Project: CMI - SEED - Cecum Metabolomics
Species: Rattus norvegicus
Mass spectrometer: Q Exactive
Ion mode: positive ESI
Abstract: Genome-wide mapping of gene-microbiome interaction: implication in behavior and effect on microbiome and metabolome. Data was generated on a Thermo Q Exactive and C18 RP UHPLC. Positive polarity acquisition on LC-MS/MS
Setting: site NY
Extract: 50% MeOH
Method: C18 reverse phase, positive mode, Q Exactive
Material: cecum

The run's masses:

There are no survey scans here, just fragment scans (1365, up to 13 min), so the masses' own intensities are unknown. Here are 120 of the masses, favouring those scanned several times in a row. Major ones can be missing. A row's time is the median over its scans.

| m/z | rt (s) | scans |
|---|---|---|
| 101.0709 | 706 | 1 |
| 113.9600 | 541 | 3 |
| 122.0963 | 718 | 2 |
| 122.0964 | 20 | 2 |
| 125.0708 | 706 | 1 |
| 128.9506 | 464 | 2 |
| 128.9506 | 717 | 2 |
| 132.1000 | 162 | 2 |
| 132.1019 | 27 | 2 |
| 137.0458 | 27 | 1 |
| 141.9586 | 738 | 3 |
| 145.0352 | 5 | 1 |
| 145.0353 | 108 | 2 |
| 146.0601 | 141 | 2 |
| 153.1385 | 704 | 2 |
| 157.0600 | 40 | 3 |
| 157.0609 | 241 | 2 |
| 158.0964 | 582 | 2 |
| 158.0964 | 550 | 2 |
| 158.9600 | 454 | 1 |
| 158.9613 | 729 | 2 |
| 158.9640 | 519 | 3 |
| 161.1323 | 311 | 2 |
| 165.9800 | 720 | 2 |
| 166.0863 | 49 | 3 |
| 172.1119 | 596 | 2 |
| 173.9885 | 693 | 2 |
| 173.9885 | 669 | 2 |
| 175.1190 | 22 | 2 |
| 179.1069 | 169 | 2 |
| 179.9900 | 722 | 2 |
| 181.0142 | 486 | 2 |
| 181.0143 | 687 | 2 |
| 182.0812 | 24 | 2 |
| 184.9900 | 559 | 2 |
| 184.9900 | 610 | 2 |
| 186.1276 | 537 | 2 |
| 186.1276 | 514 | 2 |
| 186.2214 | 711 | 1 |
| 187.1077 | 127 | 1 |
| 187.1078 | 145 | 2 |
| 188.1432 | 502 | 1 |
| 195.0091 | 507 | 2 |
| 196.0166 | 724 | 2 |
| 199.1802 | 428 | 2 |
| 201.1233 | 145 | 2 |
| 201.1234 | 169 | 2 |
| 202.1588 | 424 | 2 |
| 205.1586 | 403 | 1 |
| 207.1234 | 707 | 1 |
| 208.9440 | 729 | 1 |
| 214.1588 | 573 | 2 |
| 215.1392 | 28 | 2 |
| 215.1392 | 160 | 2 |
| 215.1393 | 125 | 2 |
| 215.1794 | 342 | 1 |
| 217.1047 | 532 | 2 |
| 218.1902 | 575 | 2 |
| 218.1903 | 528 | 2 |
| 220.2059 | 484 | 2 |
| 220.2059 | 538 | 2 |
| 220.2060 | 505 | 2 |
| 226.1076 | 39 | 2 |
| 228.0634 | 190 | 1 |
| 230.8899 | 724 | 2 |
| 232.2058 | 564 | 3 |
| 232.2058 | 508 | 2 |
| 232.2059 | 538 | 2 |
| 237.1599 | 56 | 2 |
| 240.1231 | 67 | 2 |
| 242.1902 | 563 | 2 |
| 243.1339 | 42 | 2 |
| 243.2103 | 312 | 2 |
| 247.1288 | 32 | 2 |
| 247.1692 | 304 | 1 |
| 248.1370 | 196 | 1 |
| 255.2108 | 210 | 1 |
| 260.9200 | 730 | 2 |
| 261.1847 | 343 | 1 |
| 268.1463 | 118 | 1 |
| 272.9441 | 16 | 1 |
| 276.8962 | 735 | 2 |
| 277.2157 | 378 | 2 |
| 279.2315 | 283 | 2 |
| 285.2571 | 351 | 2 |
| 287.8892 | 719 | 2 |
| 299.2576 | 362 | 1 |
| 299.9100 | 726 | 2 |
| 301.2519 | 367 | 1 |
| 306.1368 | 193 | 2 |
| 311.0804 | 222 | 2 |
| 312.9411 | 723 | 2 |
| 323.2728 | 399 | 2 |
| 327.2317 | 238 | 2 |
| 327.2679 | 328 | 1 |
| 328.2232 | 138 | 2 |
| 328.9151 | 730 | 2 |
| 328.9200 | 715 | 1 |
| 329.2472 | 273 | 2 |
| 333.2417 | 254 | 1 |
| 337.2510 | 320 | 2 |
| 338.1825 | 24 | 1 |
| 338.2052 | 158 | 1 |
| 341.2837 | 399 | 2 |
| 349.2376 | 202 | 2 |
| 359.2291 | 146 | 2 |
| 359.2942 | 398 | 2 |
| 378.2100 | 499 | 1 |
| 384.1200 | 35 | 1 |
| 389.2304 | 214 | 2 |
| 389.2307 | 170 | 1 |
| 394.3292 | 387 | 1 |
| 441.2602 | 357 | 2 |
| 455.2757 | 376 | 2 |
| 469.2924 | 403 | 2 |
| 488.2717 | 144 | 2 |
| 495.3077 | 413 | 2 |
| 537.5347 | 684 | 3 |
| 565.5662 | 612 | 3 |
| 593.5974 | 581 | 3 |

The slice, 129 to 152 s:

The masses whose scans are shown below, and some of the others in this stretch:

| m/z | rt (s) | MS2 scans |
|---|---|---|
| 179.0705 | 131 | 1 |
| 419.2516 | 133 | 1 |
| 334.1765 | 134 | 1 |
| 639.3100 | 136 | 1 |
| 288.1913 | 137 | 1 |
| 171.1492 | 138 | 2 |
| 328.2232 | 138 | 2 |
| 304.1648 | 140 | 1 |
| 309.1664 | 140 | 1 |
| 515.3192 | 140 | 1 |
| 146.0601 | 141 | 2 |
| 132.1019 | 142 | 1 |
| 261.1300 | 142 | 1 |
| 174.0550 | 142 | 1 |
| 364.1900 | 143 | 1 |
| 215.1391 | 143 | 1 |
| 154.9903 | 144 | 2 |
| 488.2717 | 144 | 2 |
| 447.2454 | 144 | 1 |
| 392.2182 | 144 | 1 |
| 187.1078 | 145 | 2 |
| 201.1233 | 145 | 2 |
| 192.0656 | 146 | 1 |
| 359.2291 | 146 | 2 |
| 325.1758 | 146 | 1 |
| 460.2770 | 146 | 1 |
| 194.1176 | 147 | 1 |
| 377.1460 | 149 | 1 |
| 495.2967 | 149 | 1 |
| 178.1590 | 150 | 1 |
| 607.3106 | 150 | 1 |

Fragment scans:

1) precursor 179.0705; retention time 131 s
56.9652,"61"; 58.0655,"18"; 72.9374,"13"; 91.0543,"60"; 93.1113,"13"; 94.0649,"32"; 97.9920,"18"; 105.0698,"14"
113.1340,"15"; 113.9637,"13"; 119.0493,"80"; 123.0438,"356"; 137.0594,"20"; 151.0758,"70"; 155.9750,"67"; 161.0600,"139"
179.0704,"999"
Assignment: C10H11O3+; most likely C10H10O3 as [M+H]+. No structure assigned. Estimated probability 0.92.
Candidates for C10H10O3 [M+H]+, with the chance of each:
- 0.17 5,6-dihydroxy-2-methyl-2,3-dihydroinden-1-one, CC1Cc2cc(O)c(O)cc2C1=O
- 0.04 3-(3,4-dihydroxyphenyl)-2-methylprop-2-enal, CC(C=O)=Cc1ccc(O)c(O)c1
- 0.03 6,7-dihydroxy-3,4-dihydro-2H-naphthalen-1-one, O=C1CCCc2cc(O)c(O)cc21
- 0.76 not listed
Annotated peaks:
- m/z 91.0543 C7H7+ (C3H4O3 lost)
- m/z 119.0493 C8H7O+ (C2H4O2 lost)
- m/z 123.0438 C7H7O2+ (C3H4O lost)
- m/z 137.0594 C8H9O2+ (C2H2O lost)
- m/z 151.0758 C9H11O2+ (CO lost)
- m/z 161.0600 C10H9O2+ (H2O lost)
- m/z 179.0704 precursor

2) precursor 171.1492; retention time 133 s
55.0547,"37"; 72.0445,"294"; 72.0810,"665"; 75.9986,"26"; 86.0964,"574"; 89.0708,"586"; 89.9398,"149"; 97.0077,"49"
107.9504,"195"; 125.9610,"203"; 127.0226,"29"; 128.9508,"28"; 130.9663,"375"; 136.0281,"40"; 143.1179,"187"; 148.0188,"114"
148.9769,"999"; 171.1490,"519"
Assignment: Tentative composition C9H19N2O+. A better scan would help confirm this. Estimated probability 0.84.
Annotated peaks:
- m/z 72.0445 C3H6NO+ (C6H13N lost)
- m/z 72.0810 C4H10N+ (C5H9NO lost)
- m/z 86.0964 C5H12N+ (C4H7NO lost)
- m/z 89.0708 C3H9N2O+ (C6H10 lost)
- m/z 143.1179 C7H15N2O+ (C2H4 lost)
- m/z 171.1490 precursor

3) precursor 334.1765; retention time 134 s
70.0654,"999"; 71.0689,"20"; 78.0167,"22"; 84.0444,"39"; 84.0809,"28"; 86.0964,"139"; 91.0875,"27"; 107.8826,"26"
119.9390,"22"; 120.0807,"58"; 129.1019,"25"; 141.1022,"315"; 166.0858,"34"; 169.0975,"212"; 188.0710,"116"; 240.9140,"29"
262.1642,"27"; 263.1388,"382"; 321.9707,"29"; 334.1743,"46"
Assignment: Likely Ala-Pro-Phe, CC(N)C(=O)N1CCCC1C(=O)NC(Cc1ccccc1)C(=O)O or a close isomer (C17H23N3O4, [M+H]+). Estimated probability 0.75. Class: Polypeptides.
Annotated peaks:
- m/z 70.0654 C4H8N+
- m/z 86.0964 C5H12N+
- m/z 120.0807 C8H10N+
- m/z 141.1022 C7H13N2O+
- m/z 169.0975 C8H13N2O2+
- m/z 188.0710 C11H10NO2+
- m/z 263.1388 C14H19N2O3+ (C3H5NO lost)
- m/z 334.1743 precursor

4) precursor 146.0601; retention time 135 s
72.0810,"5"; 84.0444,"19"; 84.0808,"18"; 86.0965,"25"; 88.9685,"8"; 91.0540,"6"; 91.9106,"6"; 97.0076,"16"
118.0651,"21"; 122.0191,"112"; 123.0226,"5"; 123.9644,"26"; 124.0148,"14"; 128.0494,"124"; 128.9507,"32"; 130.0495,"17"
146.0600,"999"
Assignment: Composition C9H8NO+; not identified further.

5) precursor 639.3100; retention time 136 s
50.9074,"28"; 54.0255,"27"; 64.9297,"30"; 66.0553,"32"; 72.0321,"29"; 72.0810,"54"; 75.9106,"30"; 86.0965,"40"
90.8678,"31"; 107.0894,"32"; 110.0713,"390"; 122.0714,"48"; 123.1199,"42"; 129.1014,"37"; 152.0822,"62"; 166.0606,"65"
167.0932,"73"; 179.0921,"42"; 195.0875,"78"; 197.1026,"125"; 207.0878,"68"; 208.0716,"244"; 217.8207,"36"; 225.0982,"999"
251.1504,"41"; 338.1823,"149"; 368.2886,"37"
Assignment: Tentative composition C27H43N8O10+. Estimated probability 0.62.
Annotated peaks:
- m/z 72.0810 C4H10N+
- m/z 110.0713 C5H8N3+
- m/z 122.0714 C6H8N3+
- m/z 152.0822 C7H10N3O+
- m/z 166.0606 C7H8N3O2+
- m/z 167.0932 C7H11N4O+
- m/z 195.0875 C8H11N4O2+
- m/z 207.0878 C9H11N4O2+
- m/z 208.0716 C9H10N3O3+
- m/z 225.0982 C9H13N4O3+
- m/z 251.1504 C12H19N4O2+

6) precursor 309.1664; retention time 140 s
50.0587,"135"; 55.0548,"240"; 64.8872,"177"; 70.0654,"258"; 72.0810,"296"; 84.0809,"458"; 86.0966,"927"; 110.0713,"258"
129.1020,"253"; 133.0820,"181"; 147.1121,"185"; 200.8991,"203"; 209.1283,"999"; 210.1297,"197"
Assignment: Tentative composition C12H25N2O7+. This spectrum alone may not be enough to confirm it. Estimated probability 0.59.
Candidates for C12H24N2O7 [M+H]+, with the chance of each:
- 0.35 fructosyl-lysine, NC(CCCCNCC(=O)C(O)C(O)C(O)CO)C(=O)O
- 0.65 not listed
Annotated peaks:
- m/z 55.0548 C4H7+
- m/z 70.0654 C4H8N+
- m/z 72.0810 C4H10N+
- m/z 84.0809 C5H10N+
- m/z 86.0966 C5H12N+
- m/z 129.1020 C6H13N2O+
- m/z 147.1121 C6H15N2O2+
- m/z 209.1283 C11H17N2O2+

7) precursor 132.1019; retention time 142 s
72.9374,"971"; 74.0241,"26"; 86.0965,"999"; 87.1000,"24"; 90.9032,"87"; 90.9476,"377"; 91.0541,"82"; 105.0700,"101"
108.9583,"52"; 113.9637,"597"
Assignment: C6H14NO2+; most likely C6H13NO2 as [M+H]+. No structure assigned. Much of the strong signal is not assigned to this ion.

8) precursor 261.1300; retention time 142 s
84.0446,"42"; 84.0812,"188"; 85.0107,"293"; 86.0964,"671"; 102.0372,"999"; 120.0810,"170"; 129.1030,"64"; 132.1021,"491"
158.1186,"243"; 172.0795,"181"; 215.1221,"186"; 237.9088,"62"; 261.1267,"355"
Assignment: Unassigned.

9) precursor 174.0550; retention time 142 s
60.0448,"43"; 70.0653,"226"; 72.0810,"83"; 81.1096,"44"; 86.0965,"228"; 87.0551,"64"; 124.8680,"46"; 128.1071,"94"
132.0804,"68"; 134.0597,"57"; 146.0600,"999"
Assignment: Composition C10H8NO2+; not identified further. Estimated probability 0.93.
Candidates, with the chance of each:
- 0.17 2-quinolinecarboxylic acid, O=C(O)c1ccc2ccccc2n1 as [M+H]+
- 0.11 5-hydroxyindole-3-acetic acid, O=C(O)Cc1c[nH]c2ccc(O)cc12 as [M+H-H2O]+
- 0.72 not listed
Annotated peaks:
- m/z 146.0600 C9H8NO+ (CO lost)

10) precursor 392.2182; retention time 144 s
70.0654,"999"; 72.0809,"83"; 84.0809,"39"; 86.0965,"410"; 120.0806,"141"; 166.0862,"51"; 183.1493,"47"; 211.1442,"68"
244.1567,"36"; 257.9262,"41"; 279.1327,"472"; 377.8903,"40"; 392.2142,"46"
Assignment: Tentatively Ile-Pro-Tyr, CCC(C)C(N)C(=O)N1CCCC1C(=O)NC(Cc1ccc(O)cc1)C(=O)O or a related isomer (C20H29N3O5, [M+H]+). Estimated probability 0.53. Class: Carboxylic acids and derivatives.
Candidates for C20H29N3O5 [M+H]+, with the chance of each:
- 0.29 Ile-Pro-Tyr, CCC(C)C(N)C(=O)N1CCCC1C(=O)NC(Cc1ccc(O)cc1)C(=O)O
- 0.15 Leu-Pro-Tyr, CC(C)CC(N)C(=O)N1CCCC1C(=O)NC(Cc1ccc(O)cc1)C(=O)O
- 0.56 not listed
Annotated peaks:
- m/z 70.0654 C4H8N+
- m/z 72.0809 C4H10N+
- m/z 86.0965 C5H12N+
- m/z 120.0806 C8H10N+
- m/z 166.0862 C9H12NO2+
- m/z 183.1493 C10H19N2O+
- m/z 211.1442 C11H19N2O2+
- m/z 279.1327 C14H19N2O4+
- m/z 392.2142 precursor

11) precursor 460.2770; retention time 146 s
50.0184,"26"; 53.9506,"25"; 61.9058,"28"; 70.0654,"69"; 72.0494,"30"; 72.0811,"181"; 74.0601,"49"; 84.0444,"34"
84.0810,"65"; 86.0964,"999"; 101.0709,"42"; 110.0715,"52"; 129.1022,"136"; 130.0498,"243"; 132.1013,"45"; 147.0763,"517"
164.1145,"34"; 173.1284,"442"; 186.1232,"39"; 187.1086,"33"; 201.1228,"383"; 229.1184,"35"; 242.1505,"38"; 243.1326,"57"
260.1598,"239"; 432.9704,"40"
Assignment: C20H38N5O7+; most likely C20H37N5O7 as [M+H]+. No structure assigned. Estimated probability 0.97.
Annotated peaks:
- m/z 70.0654 C4H8N+
- m/z 72.0811 C4H10N+
- m/z 74.0601 C3H8NO+
- m/z 84.0810 C5H10N+
- m/z 86.0964 C5H12N+
- m/z 101.0709 C4H9N2O+
- m/z 110.0715 C5H8N3+
- m/z 129.1022 C6H13N2O+
- m/z 130.0498 C5H8NO3+
- m/z 132.1013 C6H14NO2+
- m/z 147.0763 C5H11N2O3+
- m/z 173.1284 C8H17N2O2+
- m/z 201.1228 C9H17N2O3+
- m/z 260.1598 C11H22N3O4+

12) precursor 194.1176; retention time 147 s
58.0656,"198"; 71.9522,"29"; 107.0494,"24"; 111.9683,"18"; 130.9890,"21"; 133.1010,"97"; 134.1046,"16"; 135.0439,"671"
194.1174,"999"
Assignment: Tentatively (4-carboxyphenyl)methyl-trimethylazanium, C[N+](C)(C)Cc1ccc(C(=O)O)cc1 (C11H16NO2, [M]+). Estimated probability 0.57.
Candidates for C11H16NO2 [M]+, with the chance of each:
- 0.57 (4-carboxyphenyl)methyl-trimethylazanium, C[N+](C)(C)Cc1ccc(C(=O)O)cc1
- 0.06 (3-carboxyphenyl)methyl-trimethylazanium, C[N+](C)(C)Cc1cccc(C(=O)O)c1
- 0.37 not listed
Annotated peaks:
- m/z 58.0656 C3H8N+
- m/z 133.1010 C10H13+ (CH3NO2 lost)
- m/z 135.0439 C8H7O2+ (C3H9N lost)
- m/z 194.1174 precursor

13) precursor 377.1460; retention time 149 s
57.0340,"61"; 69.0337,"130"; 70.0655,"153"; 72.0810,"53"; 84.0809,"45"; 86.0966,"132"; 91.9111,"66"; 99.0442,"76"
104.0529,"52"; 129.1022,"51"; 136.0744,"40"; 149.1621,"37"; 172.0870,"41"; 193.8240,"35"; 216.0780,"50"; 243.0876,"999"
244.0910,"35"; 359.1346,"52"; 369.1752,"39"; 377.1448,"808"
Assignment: Tentative: Riboflavin (C17H20N4O6, [M+H]+), Cc1cc2nc3c(O)nc(=O)nc-3n(CC(O)C(O)C(O)CO)c2cc1C, or a close isomer. Class: Pteridines and derivatives.
Annotated peaks:
- m/z 57.0340 C3H5O+
- m/z 69.0337 C4H5O+
- m/z 99.0442 C5H7O2+
- m/z 172.0870 C10H10N3+
- m/z 243.0876 C12H11N4O2+
- m/z 359.1346 C17H19N4O5+ (H2O lost)
- m/z 377.1448 precursor

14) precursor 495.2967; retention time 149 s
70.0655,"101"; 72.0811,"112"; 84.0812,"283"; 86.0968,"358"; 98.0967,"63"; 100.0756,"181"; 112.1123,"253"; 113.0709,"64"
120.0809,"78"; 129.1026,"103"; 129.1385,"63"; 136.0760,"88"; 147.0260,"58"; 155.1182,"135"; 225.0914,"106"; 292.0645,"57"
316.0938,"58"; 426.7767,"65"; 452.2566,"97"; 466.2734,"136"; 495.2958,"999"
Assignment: C28H39N4O4+; most likely C28H38N4O4 as [M+H]+. No structure assigned. Estimated probability 0.80.
Candidates for C28H38N4O4 [M+H]+, with the chance of each:
- 0.17 O=C1CC2NCCCNCCCCN(CCCN1)C(=O)CCc1ccc(O)c(c1)Oc1ccc2cc1 (in silico)
- 0.83 not listed
Annotated peaks:
- m/z 70.0655 C4H8N+
- m/z 72.0811 C4H10N+
- m/z 84.0812 C5H10N+
- m/z 86.0968 C5H12N+
- m/z 98.0967 C6H12N+
- m/z 100.0756 C5H10NO+
- m/z 112.1123 C7H14N+
- m/z 113.0709 C5H9N2O+
- m/z 120.0809 C8H10N+
- m/z 129.1026 C6H13N2O+
- m/z 129.1385 C7H17N2+
- m/z 136.0760 C8H10NO+
- m/z 155.1182 C8H15N2O+
- m/z 225.0914 C15H13O2+
- m/z 495.2958 precursor

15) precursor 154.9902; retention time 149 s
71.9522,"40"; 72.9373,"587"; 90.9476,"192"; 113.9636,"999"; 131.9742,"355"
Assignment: Reads as inorganic or metal-containing ion. Estimated probability 0.80.

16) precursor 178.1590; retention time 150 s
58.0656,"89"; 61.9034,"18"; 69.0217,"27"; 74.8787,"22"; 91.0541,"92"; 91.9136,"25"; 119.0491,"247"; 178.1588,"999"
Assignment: Tentative composition C12H20N+.

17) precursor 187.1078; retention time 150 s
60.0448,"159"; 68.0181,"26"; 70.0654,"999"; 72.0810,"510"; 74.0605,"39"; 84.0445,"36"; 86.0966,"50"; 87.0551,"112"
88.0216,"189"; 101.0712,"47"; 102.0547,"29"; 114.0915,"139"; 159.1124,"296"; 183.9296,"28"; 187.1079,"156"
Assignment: Composition C8H15N2O3+; not identified further. Estimated probability 0.99. Class: Carboxylic acids and derivatives.
Candidates for C8H14N2O3 [M+H]+, with the chance of each:
- 0.38 3-(hydroxymethyl)-6-propan-2-ylpiperazine-2,5-dione, CC(C)C1NC(=O)C(CO)NC1=O
- 0.62 not listed
Annotated peaks:
- m/z 60.0448 C2H6NO+
- m/z 70.0654 C4H8N+
- m/z 72.0810 C4H10N+
- m/z 86.0966 C5H12N+
- m/z 87.0551 C3H7N2O+
- m/z 101.0712 C4H9N2O+ (C4H6O2 lost)
- m/z 114.0915 C6H12NO+ (C2H3NO2 lost)
- m/z 159.1124 C7H15N2O2+ (CO lost)
- m/z 187.1079 precursor

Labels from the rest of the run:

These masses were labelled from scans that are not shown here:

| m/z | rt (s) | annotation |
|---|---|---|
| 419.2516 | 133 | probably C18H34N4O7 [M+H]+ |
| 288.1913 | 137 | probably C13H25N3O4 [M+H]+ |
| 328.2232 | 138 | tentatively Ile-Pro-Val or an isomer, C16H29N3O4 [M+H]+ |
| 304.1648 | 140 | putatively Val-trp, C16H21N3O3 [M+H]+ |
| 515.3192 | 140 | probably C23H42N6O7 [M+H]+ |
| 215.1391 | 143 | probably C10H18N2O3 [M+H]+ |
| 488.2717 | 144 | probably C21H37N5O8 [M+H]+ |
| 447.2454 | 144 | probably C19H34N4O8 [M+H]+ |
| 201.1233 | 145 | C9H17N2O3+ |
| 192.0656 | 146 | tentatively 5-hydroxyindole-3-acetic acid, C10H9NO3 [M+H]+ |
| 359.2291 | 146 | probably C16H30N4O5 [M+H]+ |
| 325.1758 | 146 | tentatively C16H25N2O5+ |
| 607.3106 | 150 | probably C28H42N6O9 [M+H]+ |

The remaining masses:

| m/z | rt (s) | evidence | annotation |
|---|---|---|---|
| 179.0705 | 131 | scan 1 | probably C10H10O3 [M+H]+ |
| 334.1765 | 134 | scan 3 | likely Ala-Pro-Phe or an isomer, C17H23N3O4 [M+H]+ |
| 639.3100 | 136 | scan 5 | tentatively C27H43N8O10+ |
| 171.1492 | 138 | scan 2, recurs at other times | tentatively C9H19N2O+ (perhaps background, or a peak's tail) |
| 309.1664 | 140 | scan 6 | tentatively C12H25N2O7+ |
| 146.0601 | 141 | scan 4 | probably C9H8NO+ |
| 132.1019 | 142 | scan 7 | probably C6H13NO2 [M+H]+ (the spectrum may be mixed) |
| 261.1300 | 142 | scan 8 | unknown |
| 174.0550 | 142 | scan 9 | C10H8NO2+ |
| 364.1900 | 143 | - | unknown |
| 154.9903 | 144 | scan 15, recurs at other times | probably an inorganic or metal-containing ion (perhaps background, or a peak's tail) |
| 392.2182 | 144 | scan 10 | tentatively Ile-Pro-Tyr or an isomer, C20H29N3O5 [M+H]+ |
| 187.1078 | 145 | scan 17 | C8H15N2O3+ |
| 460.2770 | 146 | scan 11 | probably C20H37N5O7 [M+H]+ |
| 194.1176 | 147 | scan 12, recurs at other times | tentatively (4-carboxyphenyl)methyl-trimethylazanium, C11H16NO2 [M]+, usually a lab contaminant (perhaps background, or a peak's tail) |
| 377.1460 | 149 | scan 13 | tentatively Riboflavin or an isomer, C17H20N4O6 [M+H]+ |
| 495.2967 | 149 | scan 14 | probably C28H38N4O4 [M+H]+ |
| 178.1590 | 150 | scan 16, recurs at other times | tentatively C12H20N+ (perhaps background, or a peak's tail) |